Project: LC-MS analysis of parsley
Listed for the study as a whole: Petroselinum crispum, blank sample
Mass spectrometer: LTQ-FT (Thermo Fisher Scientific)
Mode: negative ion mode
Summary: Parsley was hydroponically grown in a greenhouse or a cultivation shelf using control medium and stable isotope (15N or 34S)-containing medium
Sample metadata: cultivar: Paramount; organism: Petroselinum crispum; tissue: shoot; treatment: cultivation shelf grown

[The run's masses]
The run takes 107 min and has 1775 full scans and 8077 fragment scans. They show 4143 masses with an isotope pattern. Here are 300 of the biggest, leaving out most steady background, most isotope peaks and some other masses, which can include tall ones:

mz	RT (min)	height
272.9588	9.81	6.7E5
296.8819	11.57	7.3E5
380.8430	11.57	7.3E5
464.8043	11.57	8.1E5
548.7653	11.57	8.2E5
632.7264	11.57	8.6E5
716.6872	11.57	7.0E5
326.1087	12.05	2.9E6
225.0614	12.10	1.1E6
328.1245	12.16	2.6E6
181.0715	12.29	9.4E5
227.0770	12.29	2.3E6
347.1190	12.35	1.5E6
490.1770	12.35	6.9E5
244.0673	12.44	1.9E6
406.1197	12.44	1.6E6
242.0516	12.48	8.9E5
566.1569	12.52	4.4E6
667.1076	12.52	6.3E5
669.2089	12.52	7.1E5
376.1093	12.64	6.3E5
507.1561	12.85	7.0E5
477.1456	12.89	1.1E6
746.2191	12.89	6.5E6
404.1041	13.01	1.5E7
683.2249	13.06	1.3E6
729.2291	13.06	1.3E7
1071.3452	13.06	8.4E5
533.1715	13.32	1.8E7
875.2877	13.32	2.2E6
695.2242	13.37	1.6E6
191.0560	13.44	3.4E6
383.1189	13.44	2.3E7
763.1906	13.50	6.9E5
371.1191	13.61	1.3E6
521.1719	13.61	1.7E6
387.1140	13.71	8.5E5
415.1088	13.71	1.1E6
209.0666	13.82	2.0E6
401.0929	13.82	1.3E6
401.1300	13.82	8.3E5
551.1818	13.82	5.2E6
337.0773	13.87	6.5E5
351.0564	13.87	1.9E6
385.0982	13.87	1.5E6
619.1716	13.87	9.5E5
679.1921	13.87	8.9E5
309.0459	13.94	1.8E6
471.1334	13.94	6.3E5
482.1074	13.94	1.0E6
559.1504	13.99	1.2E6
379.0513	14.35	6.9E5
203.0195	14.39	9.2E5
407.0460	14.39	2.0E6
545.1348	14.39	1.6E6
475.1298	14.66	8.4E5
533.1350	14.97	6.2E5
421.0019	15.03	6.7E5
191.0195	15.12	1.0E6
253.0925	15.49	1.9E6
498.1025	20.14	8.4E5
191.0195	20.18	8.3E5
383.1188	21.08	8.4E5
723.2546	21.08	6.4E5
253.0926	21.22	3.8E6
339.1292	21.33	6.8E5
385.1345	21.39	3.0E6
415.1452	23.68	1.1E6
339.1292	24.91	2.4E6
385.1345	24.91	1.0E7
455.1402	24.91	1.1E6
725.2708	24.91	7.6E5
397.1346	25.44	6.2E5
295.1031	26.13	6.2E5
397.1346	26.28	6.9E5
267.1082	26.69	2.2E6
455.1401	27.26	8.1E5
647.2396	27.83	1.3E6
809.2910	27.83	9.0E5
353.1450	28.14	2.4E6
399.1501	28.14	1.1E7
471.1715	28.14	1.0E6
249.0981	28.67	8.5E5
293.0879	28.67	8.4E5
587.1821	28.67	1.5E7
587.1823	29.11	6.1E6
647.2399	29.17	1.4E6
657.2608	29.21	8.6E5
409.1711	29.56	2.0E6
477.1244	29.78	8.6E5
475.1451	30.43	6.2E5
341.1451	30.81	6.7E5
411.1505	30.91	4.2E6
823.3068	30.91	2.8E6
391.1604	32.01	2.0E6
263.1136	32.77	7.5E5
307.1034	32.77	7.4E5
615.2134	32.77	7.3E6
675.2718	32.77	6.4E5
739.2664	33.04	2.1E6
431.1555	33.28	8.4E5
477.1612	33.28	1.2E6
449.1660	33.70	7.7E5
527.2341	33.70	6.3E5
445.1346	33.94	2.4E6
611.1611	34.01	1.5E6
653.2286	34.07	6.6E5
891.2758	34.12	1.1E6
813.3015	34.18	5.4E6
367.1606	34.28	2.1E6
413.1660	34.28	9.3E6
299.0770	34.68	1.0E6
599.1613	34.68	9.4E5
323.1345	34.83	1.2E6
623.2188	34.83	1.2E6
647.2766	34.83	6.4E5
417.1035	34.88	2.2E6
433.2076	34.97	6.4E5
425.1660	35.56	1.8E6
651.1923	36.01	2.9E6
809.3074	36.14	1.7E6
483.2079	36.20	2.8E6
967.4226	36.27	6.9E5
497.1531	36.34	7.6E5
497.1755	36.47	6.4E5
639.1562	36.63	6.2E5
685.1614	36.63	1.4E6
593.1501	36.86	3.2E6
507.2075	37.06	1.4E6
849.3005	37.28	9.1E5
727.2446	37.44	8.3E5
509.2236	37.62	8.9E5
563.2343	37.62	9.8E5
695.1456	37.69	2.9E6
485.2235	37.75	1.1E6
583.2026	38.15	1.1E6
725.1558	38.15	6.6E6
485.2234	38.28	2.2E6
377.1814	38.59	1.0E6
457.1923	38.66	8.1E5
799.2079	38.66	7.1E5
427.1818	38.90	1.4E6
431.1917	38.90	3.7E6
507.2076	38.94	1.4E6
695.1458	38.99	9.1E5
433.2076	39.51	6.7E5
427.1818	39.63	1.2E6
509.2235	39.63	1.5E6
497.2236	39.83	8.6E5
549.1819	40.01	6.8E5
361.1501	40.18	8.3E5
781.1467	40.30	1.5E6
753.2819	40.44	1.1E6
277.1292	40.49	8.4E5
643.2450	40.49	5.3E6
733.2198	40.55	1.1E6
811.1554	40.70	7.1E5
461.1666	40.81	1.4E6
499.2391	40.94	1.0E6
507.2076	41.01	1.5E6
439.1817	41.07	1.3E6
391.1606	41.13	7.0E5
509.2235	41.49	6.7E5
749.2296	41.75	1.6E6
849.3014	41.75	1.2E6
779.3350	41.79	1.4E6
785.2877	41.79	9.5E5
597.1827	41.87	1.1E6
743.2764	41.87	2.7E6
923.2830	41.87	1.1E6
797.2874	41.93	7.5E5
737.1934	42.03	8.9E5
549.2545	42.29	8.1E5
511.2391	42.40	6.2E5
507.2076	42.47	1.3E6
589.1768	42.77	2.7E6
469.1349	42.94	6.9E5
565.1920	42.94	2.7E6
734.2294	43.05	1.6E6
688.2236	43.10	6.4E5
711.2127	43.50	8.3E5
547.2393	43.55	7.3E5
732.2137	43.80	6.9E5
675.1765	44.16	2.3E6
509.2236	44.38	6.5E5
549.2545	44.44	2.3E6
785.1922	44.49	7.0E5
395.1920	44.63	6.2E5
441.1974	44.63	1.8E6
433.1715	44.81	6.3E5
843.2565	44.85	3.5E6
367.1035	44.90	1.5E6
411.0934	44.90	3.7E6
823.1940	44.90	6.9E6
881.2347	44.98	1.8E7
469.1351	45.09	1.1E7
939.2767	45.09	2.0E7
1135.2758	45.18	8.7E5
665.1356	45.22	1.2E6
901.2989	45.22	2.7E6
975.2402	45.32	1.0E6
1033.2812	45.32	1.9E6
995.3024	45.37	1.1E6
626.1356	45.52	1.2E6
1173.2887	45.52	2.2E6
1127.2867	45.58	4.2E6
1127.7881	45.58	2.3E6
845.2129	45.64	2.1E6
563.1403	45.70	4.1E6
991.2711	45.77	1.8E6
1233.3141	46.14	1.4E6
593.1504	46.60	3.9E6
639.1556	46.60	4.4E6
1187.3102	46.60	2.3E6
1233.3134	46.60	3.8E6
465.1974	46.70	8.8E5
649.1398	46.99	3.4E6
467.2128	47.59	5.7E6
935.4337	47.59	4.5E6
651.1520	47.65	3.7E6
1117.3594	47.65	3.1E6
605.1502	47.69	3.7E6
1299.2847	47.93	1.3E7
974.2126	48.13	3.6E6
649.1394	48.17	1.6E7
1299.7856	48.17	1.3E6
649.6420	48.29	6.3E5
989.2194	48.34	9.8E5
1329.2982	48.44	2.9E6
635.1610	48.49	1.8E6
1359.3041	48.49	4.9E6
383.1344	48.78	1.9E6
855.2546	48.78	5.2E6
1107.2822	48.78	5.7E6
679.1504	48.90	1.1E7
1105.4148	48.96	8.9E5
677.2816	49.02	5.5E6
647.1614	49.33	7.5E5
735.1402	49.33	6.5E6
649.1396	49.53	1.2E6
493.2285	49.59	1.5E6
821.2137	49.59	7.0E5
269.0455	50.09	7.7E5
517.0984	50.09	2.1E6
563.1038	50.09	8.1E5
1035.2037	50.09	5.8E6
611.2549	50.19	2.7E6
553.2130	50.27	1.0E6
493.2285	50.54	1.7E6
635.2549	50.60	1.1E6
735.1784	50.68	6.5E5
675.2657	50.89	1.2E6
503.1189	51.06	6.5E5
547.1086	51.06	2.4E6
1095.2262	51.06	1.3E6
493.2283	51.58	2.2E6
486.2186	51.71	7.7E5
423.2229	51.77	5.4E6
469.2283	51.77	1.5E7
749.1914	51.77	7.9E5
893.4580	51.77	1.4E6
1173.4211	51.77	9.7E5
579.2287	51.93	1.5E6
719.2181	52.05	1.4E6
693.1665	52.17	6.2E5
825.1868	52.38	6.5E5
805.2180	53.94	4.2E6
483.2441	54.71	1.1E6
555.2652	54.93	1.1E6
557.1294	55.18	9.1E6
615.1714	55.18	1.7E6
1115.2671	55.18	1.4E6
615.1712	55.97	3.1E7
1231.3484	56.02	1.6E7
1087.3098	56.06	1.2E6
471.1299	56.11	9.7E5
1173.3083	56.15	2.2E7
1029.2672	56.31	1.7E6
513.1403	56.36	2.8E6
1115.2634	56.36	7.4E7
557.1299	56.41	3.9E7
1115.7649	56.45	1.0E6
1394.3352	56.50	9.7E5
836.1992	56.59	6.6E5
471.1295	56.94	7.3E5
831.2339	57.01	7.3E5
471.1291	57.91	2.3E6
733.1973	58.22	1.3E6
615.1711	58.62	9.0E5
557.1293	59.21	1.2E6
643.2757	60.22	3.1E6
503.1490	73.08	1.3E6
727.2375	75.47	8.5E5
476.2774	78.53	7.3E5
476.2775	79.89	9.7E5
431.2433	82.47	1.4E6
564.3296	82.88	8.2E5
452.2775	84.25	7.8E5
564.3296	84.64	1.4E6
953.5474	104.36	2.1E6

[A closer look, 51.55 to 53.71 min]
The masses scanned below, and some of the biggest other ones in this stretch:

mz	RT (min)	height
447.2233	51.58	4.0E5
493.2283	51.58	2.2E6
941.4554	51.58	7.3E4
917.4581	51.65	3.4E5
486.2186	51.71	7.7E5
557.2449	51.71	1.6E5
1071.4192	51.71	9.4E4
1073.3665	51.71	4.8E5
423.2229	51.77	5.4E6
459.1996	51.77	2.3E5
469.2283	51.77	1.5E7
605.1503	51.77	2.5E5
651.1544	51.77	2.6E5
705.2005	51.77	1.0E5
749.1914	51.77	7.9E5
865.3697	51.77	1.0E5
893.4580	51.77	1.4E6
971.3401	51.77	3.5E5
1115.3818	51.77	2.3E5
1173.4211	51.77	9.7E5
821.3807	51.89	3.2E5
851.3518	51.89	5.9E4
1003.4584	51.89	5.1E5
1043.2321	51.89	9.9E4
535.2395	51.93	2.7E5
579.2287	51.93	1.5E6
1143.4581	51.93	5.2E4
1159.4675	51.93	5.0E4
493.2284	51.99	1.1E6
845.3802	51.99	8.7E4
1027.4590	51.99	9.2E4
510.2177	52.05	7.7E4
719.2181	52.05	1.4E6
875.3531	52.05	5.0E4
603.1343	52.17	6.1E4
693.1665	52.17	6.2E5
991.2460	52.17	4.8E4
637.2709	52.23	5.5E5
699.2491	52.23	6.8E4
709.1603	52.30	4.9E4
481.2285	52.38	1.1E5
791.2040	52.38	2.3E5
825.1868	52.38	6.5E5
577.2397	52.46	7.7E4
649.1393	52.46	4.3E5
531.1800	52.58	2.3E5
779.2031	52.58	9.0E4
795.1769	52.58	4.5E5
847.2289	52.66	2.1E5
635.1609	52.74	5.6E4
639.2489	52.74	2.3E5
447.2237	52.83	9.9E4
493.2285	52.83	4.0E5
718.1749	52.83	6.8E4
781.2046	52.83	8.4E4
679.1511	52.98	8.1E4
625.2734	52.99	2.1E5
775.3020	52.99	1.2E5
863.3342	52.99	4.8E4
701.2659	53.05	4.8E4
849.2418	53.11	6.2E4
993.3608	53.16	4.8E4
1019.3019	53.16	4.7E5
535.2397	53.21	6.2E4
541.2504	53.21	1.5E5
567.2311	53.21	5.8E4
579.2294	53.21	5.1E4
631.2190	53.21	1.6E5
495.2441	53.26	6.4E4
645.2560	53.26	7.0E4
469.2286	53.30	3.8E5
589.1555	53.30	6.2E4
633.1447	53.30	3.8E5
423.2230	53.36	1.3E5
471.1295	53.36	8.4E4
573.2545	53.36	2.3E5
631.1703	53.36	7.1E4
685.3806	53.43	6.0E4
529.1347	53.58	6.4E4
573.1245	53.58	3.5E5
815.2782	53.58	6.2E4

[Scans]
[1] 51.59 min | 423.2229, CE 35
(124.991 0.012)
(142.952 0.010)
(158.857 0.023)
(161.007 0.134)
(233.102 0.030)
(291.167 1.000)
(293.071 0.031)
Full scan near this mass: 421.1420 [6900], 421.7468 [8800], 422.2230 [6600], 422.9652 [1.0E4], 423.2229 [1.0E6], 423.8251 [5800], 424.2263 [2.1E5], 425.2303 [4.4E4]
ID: Tentative composition C19H35O10-. A better scan would help confirm this.

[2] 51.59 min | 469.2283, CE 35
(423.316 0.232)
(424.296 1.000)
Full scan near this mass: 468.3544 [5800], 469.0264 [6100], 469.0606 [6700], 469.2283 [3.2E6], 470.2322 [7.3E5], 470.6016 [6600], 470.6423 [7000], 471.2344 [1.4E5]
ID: Elutes with scan 1, and together they fit one molecule, C19H36O10, as [M-H]- there and [M+HCOO]- here. The ion is then C20H37O12-.

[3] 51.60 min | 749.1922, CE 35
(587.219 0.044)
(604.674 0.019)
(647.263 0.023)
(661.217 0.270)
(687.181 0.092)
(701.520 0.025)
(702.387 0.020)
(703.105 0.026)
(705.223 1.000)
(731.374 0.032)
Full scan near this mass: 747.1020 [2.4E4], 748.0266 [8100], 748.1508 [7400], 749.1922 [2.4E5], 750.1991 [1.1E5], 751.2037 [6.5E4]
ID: Formula candidates: C45H31F2N2O5S-, score 0.17.

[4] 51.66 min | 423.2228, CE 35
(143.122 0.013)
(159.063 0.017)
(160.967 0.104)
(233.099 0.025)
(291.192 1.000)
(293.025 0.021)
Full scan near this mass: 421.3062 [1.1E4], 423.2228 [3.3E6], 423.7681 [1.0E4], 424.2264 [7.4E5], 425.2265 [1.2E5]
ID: Tentative composition C19H35O10-. A better scan would help confirm this. Much of the strong signal is not assigned to this ion.

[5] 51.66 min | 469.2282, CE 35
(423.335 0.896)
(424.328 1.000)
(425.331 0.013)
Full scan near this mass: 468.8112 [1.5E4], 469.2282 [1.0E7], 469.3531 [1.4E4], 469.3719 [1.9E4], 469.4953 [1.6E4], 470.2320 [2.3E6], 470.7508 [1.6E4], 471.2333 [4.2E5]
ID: Elutes with scan 1, and the two masses fit one molecule, C19H36O10, as [M-H]- there and [M+HCOO]- here. That would make the ion C20H37O12-.

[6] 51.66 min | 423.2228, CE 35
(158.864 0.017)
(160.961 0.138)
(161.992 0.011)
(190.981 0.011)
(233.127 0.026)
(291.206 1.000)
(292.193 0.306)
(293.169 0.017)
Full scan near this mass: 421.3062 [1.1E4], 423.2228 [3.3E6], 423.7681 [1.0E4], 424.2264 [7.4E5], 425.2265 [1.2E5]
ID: Tentative composition C19H35O10-. A better scan would help confirm this. Much of the strong signal is not assigned to this ion.

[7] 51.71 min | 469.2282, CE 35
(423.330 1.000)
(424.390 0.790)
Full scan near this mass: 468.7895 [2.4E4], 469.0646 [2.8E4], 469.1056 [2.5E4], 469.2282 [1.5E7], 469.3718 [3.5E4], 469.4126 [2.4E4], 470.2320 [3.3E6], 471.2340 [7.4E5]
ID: Elutes with scan 1, and the two masses fit one molecule, C19H36O10, as [M-H]- there and [M+HCOO]- here. So this ion is probably C20H37O12-.

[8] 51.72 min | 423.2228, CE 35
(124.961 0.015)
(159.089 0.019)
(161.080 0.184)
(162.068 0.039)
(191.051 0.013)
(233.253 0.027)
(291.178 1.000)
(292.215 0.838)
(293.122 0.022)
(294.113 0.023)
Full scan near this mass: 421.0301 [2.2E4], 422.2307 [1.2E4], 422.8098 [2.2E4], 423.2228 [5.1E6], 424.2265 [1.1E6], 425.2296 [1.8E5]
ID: Tentative composition C19H35O10-. A better scan would help confirm this. Much of the strong signal is not assigned to this ion.

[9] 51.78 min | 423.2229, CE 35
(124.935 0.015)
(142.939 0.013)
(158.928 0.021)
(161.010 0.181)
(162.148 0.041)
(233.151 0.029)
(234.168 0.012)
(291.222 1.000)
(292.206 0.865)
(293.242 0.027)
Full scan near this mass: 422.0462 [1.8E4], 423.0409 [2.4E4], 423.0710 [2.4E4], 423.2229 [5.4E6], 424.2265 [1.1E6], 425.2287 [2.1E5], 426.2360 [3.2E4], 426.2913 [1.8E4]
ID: Ion formula C19H35O10-; adduct and structure open. A better scan would help confirm this.

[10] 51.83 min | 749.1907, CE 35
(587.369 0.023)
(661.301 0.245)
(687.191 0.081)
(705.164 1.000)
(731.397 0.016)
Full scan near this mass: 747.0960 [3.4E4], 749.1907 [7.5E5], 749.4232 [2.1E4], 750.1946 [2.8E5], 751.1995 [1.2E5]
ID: Formula candidates: C27H42O22P-, score 0.40; C34H37O19-, score 0.09.

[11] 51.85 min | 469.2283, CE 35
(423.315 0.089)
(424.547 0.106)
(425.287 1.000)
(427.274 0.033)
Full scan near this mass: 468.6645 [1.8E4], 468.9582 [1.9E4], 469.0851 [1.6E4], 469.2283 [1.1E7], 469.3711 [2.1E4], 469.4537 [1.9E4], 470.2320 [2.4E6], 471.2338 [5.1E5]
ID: This mass peaks at the same time as that of scan 1, and the two masses fit one molecule, C19H36O10, as [M-H]- there and [M+HCOO]- here. So this ion is probably C20H37O12-.

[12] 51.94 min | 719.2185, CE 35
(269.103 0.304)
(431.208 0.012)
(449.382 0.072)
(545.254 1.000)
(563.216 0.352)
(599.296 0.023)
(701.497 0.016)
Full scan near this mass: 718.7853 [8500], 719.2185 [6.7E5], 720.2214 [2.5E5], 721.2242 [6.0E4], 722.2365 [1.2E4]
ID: Tentative composition C34H39O17-. A better scan would help confirm this. Estimated probability 0.79.
Fragment ions: 269.103 = C13H17O6- | 563.216 = C28H35O12-

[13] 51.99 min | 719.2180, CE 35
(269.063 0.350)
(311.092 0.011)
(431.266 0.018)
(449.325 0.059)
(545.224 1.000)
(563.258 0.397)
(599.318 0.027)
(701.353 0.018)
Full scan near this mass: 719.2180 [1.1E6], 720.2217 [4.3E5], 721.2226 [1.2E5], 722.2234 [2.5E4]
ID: Tentative composition C34H39O17-. A better scan would help confirm this.

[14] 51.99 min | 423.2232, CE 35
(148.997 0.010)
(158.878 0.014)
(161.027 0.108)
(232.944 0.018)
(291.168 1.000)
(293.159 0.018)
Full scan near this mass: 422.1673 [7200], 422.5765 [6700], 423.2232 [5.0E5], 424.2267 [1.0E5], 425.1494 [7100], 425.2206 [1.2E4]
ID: Tentative composition C19H35O10-. Another ion of the same compound would help confirm this.

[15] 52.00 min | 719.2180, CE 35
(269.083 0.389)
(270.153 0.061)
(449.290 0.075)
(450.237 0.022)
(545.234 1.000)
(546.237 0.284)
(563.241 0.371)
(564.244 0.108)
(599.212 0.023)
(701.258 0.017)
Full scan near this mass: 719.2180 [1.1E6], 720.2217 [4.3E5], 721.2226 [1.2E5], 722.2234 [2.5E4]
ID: Tentative composition C34H39O17-. A better scan would help confirm this. Much of the strong signal is not assigned to this ion.

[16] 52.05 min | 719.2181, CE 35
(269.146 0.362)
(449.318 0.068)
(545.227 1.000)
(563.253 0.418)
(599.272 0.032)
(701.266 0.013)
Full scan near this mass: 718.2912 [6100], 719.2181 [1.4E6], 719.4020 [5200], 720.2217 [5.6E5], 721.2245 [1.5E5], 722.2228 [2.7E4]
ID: Tentative composition C34H39O17-. A better scan would help confirm this.

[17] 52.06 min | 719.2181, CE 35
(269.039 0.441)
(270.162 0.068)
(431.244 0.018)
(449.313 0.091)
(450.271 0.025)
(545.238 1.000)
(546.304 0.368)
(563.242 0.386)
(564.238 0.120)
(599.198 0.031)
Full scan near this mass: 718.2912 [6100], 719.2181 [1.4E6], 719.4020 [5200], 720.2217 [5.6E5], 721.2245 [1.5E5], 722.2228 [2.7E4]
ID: Tentative composition C34H39O17-. A better scan would help confirm this.

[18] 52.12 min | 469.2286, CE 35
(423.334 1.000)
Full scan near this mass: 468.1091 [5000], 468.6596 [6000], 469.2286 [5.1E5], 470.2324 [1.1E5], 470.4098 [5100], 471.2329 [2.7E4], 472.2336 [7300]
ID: This mass peaks at the same time as that of scan 1, and the two masses fit one molecule, C19H36O10, as [M-H]- there and [M+HCOO]- here. The ion is then C20H37O12-.

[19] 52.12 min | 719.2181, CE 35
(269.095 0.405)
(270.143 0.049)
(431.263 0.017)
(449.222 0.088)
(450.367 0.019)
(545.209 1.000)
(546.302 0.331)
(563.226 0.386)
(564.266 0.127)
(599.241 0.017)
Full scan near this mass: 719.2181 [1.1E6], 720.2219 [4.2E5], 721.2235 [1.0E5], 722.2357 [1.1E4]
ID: Tentative composition C34H39O17-. A better scan would help confirm this.

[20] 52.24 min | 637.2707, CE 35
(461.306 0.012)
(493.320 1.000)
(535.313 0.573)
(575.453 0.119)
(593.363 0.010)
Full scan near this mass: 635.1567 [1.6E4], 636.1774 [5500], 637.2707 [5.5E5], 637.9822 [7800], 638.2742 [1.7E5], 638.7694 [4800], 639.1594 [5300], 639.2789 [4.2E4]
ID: Formula candidates: C29H49O11S2-, score 0.17.

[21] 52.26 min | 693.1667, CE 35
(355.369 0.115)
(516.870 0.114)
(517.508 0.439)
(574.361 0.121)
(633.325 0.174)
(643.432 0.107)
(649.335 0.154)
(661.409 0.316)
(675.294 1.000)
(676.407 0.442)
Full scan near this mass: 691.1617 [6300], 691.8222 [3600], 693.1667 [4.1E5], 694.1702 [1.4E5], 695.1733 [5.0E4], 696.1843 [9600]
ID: Tentative composition C31H33O18-. Much of the strong signal is not assigned to this ion.

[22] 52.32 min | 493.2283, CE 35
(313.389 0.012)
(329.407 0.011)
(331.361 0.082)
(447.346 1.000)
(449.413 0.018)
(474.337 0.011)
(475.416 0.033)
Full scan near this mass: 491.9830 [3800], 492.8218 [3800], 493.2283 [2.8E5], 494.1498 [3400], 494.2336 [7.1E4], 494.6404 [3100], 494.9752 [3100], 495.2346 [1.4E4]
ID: Tentative composition C22H37O12-. A better scan would help confirm this. Much of the strong signal is not assigned to this ion.

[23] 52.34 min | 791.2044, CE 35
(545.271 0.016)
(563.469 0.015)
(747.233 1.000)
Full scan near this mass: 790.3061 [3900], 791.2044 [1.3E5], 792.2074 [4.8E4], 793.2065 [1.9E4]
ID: Tentative composition C36H39O20-. A better scan would help confirm this. Much of the strong signal is not assigned to this ion.

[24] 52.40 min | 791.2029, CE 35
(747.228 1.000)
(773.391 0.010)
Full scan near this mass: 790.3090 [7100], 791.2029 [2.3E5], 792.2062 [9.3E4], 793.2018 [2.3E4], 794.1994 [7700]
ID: Tentative composition C36H39O20-. A better scan would help confirm this. Much of the strong signal is not assigned to this ion.

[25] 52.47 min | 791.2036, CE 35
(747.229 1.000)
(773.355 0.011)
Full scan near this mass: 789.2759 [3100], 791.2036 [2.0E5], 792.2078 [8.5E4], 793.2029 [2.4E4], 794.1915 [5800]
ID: Tentative composition C36H39O20-. A better scan would help confirm this. Much of the strong signal is not assigned to this ion.

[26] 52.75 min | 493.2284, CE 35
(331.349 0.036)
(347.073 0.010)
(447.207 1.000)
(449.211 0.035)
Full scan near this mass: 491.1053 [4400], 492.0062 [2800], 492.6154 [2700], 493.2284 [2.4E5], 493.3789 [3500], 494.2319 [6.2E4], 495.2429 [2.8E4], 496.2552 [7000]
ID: Ion formula C22H37O12-; adduct and structure open. A better scan would help confirm this. Much of the strong signal is not assigned to this ion.

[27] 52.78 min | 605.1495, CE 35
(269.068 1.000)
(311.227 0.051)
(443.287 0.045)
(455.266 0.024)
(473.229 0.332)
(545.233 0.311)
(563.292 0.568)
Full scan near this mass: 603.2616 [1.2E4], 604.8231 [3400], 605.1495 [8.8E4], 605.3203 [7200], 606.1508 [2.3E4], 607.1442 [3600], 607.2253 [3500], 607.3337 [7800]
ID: Tentative composition C28H29O15-. A better scan would help confirm this. Much of the strong signal is not assigned to this ion.

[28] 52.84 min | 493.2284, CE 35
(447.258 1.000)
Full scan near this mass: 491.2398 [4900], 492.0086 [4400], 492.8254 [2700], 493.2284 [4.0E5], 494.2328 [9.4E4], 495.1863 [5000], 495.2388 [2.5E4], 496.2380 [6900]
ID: Tentative composition C22H37O12-. A better scan would help confirm this. Much of the strong signal is not assigned to this ion.

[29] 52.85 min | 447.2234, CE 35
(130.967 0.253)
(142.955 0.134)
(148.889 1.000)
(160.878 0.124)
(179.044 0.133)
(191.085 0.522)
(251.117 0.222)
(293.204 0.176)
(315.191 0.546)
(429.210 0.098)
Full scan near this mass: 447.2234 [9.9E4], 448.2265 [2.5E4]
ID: Tentative composition C21H35O10-. A better scan would help confirm this. Much of the strong signal is not assigned to this ion.

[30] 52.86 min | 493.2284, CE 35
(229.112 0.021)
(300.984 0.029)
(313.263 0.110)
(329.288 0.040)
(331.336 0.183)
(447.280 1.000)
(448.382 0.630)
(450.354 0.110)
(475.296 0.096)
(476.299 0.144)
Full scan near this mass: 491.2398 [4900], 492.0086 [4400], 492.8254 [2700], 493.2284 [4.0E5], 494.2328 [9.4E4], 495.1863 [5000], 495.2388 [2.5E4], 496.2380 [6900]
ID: Tentative composition C22H37O12-. A better scan would help confirm this. Much of the strong signal is not assigned to this ion.

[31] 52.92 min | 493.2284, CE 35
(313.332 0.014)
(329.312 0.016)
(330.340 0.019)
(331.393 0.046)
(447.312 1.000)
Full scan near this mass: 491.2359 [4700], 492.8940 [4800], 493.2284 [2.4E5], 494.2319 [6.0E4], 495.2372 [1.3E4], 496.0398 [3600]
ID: Tentative composition C22H37O12-. Another ion of the same compound would help confirm this. Much of the strong signal is not assigned to this ion.

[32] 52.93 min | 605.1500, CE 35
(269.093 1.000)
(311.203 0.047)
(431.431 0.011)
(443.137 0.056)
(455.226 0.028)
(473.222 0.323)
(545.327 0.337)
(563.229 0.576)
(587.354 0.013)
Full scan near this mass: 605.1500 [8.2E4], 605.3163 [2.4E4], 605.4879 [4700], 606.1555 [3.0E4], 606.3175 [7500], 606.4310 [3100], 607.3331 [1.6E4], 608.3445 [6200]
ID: Tentative composition C28H29O15-. A better scan would help confirm this. Much of the strong signal is not assigned to this ion.

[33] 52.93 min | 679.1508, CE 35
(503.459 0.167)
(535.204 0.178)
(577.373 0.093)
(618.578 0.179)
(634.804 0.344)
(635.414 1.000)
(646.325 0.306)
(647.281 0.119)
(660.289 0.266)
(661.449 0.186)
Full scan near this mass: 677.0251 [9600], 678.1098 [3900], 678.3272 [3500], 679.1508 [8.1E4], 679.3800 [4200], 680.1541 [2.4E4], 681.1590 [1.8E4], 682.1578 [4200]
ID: Tentative composition C30H31O18-. Much of the strong signal is not assigned to this ion.

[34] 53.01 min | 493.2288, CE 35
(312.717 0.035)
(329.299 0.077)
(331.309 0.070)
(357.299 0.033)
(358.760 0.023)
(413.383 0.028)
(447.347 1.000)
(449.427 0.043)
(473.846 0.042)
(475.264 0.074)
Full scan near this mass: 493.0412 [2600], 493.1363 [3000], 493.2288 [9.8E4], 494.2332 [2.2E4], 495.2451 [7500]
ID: Tentative composition C22H37O12-. A better scan would help confirm this. Much of the strong signal is not assigned to this ion.

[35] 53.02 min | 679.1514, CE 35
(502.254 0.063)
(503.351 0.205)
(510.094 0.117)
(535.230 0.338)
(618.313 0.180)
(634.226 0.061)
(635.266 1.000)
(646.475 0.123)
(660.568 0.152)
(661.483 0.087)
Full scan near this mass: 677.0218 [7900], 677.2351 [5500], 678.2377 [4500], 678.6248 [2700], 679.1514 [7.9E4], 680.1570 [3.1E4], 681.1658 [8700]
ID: Tentative composition C30H31O18-. Much of the strong signal is not assigned to this ion.

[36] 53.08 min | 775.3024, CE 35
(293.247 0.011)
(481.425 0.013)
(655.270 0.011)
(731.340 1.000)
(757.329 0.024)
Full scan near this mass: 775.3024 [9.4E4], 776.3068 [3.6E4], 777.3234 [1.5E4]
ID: Tentative composition C35H51O19-. Much of the strong signal is not assigned to this ion.

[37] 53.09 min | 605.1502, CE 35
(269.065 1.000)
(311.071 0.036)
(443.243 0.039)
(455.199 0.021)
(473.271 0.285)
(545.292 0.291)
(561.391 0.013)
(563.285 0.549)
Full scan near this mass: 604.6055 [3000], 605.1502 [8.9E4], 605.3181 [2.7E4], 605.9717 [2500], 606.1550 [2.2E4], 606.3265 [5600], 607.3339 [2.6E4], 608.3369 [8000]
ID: Tentative composition C28H29O15-. A better scan would help confirm this. Much of the strong signal is not assigned to this ion.

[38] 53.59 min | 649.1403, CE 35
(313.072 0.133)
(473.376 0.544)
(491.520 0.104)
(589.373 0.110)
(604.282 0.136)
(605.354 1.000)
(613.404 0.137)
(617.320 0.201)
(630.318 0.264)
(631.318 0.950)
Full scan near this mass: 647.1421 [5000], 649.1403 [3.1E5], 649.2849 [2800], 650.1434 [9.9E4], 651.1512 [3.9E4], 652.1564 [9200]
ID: Tentative composition C29H29O17-. Much of the strong signal is not assigned to this ion.

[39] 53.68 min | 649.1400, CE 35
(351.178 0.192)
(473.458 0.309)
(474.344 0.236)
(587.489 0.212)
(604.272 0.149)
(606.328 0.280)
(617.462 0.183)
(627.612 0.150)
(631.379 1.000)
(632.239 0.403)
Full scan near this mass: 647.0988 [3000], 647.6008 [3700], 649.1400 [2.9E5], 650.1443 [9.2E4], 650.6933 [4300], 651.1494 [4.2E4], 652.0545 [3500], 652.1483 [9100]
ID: Tentative composition C29H29O17-. Much of the strong signal is not assigned to this ion.

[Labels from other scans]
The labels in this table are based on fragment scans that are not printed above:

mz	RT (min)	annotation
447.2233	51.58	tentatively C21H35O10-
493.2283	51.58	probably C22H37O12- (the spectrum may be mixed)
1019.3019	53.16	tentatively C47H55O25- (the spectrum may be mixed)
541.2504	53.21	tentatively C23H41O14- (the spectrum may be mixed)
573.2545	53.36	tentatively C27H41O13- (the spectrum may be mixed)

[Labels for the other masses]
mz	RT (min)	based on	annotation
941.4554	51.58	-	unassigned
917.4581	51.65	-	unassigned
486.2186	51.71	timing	probably [M+NO3]- of the molecule that gives 469.2283 (tentatively C19H36O10)
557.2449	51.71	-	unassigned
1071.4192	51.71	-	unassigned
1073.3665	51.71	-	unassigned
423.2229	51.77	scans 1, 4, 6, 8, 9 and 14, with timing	probably [M-H]- of the molecule that gives 469.2283 (tentatively C19H36O10)
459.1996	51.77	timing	probably [M+Cl]- of the molecule that gives 469.2283 (tentatively C19H36O10)
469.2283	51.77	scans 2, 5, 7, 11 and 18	tentatively C20H37O12- (the spectrum may be mixed), which with 423.2229, 459.1996 and 486.2186 fits [M+HCOO]- of C19H36O10
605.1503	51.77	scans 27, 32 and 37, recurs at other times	tentatively C28H29O15- (the spectrum may be mixed) (perhaps background, or a peak's tail)
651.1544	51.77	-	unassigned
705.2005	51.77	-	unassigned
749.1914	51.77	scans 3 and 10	unassigned
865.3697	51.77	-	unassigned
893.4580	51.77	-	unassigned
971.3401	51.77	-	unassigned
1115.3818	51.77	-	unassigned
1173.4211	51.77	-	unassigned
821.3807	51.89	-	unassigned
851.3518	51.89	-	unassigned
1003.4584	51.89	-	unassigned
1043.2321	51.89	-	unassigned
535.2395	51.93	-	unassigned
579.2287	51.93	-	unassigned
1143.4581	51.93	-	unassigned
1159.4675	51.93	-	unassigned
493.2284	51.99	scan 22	tentatively C22H37O12- (the spectrum may be mixed)
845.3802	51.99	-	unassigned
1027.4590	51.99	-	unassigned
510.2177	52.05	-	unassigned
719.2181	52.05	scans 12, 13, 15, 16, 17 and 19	tentatively C34H39O17-
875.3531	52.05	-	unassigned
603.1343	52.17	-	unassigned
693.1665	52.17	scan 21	tentatively C31H33O18- (the spectrum may be mixed)
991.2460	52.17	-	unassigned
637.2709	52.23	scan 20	unassigned
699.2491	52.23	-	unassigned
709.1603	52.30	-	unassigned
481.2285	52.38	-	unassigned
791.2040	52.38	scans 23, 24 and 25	tentatively C36H39O20- (the spectrum may be mixed)
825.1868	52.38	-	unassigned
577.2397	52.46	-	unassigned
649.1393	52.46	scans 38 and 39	tentatively C29H29O17- (the spectrum may be mixed)
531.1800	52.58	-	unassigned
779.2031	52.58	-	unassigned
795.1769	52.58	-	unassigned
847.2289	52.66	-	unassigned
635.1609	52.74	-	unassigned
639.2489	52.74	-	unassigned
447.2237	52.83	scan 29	tentatively C21H35O10- (the spectrum may be mixed)
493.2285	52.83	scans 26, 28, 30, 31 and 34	probably C22H37O12- (the spectrum may be mixed)
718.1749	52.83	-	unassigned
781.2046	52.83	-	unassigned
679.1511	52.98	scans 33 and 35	tentatively C30H31O18- (the spectrum may be mixed)
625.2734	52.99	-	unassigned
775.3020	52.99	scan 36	tentatively C35H51O19- (the spectrum may be mixed)
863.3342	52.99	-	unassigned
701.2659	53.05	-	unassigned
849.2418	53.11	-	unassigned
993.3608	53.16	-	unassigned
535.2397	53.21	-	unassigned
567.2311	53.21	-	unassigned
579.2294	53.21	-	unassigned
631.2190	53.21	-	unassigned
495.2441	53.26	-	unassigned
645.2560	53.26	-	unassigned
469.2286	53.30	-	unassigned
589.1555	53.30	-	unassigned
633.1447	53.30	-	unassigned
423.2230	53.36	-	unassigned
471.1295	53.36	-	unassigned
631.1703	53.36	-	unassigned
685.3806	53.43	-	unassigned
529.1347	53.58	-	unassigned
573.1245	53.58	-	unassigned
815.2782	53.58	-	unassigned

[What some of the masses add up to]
- At 51.77 min, 4 masses probably come from one molecule, C19H36O10: 469.2283 [M+HCOO]-, 423.2229 [M-H]-, 459.1996 [M+Cl]- and 486.2186 [M+NO3]-.